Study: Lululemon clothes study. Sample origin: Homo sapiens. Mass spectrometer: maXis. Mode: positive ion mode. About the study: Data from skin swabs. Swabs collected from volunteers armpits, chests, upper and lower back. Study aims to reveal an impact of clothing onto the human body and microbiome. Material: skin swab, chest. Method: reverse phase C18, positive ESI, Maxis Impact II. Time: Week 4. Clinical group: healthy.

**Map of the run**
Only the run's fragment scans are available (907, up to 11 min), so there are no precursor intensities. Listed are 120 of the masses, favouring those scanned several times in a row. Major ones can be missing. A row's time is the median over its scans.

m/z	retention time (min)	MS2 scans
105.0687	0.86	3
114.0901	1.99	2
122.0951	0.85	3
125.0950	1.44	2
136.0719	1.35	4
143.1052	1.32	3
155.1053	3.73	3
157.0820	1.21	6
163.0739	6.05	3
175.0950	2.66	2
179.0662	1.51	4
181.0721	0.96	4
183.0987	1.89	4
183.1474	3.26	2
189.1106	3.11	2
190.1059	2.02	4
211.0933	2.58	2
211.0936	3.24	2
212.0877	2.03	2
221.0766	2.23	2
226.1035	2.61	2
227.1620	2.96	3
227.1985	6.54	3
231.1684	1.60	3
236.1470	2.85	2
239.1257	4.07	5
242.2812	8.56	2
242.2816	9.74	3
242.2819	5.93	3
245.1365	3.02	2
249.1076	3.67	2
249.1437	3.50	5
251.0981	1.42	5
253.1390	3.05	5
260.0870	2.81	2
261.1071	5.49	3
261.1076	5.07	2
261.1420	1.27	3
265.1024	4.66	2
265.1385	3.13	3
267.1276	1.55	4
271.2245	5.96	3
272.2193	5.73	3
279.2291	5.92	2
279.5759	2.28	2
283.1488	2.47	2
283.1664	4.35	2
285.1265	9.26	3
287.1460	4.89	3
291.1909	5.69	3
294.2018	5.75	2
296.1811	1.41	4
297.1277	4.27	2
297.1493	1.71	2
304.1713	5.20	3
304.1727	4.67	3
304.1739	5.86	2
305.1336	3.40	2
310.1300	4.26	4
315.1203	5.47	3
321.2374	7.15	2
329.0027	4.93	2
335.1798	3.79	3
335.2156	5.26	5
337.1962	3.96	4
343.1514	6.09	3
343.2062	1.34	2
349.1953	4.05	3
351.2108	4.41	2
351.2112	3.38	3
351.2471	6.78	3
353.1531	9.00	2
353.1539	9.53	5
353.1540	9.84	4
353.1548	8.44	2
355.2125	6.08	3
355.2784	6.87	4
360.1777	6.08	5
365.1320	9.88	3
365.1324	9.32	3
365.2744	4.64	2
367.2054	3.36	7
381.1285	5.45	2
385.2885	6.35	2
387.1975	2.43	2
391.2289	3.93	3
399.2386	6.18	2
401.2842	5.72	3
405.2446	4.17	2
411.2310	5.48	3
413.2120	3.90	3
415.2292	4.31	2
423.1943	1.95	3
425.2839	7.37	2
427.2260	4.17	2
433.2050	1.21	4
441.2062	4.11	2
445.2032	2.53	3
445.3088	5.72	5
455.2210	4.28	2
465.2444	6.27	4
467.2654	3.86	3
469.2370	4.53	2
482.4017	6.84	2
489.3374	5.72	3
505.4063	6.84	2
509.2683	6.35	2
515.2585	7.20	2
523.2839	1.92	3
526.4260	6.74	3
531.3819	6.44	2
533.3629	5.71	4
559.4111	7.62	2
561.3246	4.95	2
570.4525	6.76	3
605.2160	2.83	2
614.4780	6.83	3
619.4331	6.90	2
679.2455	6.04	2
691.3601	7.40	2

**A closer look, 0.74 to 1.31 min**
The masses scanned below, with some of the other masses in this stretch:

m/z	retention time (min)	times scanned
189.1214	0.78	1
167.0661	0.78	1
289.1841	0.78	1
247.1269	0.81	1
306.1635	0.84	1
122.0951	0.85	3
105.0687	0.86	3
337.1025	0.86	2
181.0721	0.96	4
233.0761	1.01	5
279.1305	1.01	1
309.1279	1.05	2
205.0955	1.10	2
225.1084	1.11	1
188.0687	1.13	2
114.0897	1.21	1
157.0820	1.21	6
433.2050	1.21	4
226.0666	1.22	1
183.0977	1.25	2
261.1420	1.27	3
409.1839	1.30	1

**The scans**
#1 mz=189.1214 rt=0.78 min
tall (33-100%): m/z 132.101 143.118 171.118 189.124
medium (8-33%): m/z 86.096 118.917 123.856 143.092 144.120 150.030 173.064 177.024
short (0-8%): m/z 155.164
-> The ion is C8H17N2O3+. A better scan would help confirm this.

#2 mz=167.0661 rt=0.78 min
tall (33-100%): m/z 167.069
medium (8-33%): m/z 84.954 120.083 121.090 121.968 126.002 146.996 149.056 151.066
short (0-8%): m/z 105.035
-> Best ion formula, uncertain: C7H12NaO3+. Another ion of the same compound would help confirm this.

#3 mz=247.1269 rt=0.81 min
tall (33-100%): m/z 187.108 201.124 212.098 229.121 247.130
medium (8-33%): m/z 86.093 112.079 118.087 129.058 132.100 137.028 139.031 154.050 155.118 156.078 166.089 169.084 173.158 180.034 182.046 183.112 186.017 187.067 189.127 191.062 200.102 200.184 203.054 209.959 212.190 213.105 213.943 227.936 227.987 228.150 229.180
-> Best ion formula, uncertain: C10H19N2O5+. A better scan would help confirm this. Much of the strong signal is not assigned to this ion.

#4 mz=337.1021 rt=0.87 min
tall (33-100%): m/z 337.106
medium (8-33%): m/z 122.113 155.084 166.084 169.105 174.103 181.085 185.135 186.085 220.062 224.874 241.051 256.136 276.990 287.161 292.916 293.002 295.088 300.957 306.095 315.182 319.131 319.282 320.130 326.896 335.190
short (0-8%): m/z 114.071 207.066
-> Best ion formula, uncertain: C18H18NaO5+. Another ion of the same compound would help confirm this. Much of the strong signal is not assigned to this ion.

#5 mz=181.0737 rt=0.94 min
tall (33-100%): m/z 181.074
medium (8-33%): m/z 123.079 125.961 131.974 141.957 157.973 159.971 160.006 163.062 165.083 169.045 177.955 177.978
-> Best ion formula, uncertain: C7H9N4O2+. A better scan would help confirm this. Much of the strong signal is not assigned to this ion.

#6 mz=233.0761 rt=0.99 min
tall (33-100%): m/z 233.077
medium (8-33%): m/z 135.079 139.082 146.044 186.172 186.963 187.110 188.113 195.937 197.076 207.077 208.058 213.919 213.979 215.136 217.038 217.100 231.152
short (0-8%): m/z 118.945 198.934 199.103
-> Best ion formula, uncertain: C11H14NaO4+. Another ion of the same compound would help confirm this. Much of the strong signal is not assigned to this ion.

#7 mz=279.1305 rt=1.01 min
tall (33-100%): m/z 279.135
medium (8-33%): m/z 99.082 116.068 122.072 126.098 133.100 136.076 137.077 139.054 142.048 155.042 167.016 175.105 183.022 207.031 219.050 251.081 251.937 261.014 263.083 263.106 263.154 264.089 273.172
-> Best ion formula, uncertain: C14H19N2O4+. A better scan would help confirm this. Much of the strong signal is not assigned to this ion.

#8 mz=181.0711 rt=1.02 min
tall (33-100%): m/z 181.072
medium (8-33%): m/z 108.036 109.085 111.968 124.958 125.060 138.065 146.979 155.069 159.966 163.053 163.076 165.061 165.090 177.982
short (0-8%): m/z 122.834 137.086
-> Best ion formula, uncertain: C7H9N4O2+.

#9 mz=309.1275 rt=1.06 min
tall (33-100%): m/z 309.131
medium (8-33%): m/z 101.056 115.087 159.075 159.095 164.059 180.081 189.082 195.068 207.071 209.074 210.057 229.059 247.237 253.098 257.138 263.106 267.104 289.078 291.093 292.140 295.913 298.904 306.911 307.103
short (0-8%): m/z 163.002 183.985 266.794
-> Best ion formula, uncertain: C14H22NaO6+. Another ion of the same compound would help confirm this.

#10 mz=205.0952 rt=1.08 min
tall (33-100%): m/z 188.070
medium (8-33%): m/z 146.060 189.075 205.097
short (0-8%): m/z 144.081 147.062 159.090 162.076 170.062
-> Likely Tryptophan, NC(Cc1c[nH]c2ccccc12)C(=O)O (C11H12N2O2, [M+H]+). Likely class: Indoles and derivatives.
Peak assignments:
- 144.081 = C10H10N+
- 146.060 = C9H8NO+
- 159.090 = C10H11N2+ tryptophan immonium
- 188.070 = C11H10NO2+
- 205.097 = C11H13N2O2+ precursor
Structure candidates for C11H12N2O2 [M+H]+, most likely first:
- Tryptophan, NC(Cc1c[nH]c2ccccc12)C(=O)O (81%)
- something else (19%)

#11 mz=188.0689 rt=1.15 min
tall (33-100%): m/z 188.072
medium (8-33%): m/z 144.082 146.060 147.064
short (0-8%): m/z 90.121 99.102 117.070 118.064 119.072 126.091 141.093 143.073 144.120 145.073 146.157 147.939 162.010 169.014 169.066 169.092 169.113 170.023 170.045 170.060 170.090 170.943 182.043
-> Comes out with scan 10, and the two masses fit one molecule, C11H12N2O2, as [M+H]+ there and [M+H-NH3]+ here. That would make the ion C11H10NO2+.
Peak assignments:
- 117.070 = C9H9+
- 118.064 = C8H8N+
- 144.082 = C10H10N+
- 146.060 = C9H8NO+
- 170.060 = C11H8NO+
- 188.072 = C11H10NO2+ precursor

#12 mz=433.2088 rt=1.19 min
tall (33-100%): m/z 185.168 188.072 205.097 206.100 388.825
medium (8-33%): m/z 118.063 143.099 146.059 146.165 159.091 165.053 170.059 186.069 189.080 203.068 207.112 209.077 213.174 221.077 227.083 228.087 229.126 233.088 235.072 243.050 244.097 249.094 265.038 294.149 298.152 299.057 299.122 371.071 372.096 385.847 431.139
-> Ion C21H29N4O6+, likely [M+H]+ of C21H28N4O6; structure open. A better scan would help confirm this.
Peak assignments:
- 118.063 = C8H8N+
- 146.165 = C7H20N3+
- 159.091 = C10H11N2+
- 170.059 = C11H8NO+
- 188.072 = C11H10NO2+
- 205.097 = C11H13N2O2+
- 207.112 = C11H15N2O2+
- 209.077 = C6H13N2O6+
- 221.077 = C7H13N2O6+
- 228.087 = C10H14NO5+
- 233.088 = C7H13N4O5+
- 235.072 = C11H11N2O4+
- 243.050 = C11H7N4O3+
- 244.097 = C14H14NO3+
- 294.149 = C19H20NO2+
- 299.122 = C13H19N2O6+

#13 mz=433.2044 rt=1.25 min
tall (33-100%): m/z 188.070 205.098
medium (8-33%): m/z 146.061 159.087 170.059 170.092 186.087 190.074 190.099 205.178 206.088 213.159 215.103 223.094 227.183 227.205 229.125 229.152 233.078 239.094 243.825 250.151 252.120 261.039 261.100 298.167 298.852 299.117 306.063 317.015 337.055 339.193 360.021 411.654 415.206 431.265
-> Ion C21H29N4O6+, likely [M+H]+ of C21H28N4O6; structure open. A better scan would help confirm this.
Peak assignments:
- 146.061 = C9H8NO+
- 159.087 = C5H11N4O2+
- 170.092 = C7H12N3O2+
- 186.087 = C7H12N3O3+
- 188.070 = C11H10NO2+
- 205.098 = C11H13N2O2+
- 213.159 = C11H21N2O2+
- 215.103 = C9H15N2O4+
- 223.094 = C7H15N2O6+
- 229.125 = C15H17O2+
- 252.120 = C8H18N3O6+
- 261.039 = C13H9O6+
- 261.100 = C12H13N4O3+
- 339.193 = C17H27N2O5+

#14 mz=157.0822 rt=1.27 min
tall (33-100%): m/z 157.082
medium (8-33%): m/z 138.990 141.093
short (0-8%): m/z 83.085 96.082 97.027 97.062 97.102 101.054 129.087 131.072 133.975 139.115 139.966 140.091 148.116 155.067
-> Best ion formula, uncertain: C6H14NaO3+. Another ion of the same compound would help confirm this.

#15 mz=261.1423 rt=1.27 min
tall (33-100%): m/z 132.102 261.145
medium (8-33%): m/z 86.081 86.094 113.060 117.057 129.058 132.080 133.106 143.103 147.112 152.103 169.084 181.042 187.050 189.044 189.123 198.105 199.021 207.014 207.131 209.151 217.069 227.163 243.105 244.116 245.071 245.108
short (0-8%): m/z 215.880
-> The ion is C11H21N2O5+. A better scan would help confirm this.

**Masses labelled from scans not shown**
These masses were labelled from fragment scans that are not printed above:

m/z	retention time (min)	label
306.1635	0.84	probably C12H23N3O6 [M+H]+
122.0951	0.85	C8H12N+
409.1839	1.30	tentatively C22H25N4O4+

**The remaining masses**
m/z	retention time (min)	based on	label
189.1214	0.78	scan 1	probably C8H17N2O3+
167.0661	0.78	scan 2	tentatively C7H12NaO3+
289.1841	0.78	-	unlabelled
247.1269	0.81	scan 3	tentatively C10H19N2O5+ (the spectrum may be mixed)
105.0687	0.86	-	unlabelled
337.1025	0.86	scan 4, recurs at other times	tentatively C18H18NaO5+ (the spectrum may be mixed) (perhaps background, or a peak's tail)
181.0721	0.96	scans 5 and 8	tentatively C7H9N4O2+ (the spectrum may be mixed)
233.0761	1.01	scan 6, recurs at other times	tentatively C11H14NaO4+ (the spectrum may be mixed) (perhaps background, or a peak's tail)
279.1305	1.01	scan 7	tentatively C14H19N2O4+ (the spectrum may be mixed)
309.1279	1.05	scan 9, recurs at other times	tentatively C14H22NaO6+ (perhaps background, or a peak's tail)
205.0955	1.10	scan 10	likely Tryptophan, C11H12N2O2 [M+H]+
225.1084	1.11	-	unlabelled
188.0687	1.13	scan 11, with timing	probably [M+H-NH3]+ of the molecule that gives 205.0955 (likely Tryptophan)
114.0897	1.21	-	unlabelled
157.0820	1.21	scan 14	tentatively C6H14NaO3+
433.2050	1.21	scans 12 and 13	probably C21H28N4O6 [M+H]+
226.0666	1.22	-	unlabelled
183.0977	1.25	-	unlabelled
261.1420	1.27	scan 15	probably C11H21N2O5+

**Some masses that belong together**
- At 1.10 min, 2 masses probably come from one molecule, likely Tryptophan (C11H12N2O2): 205.0955 [M+H]+ and 188.0687 [M+H-NH3]+.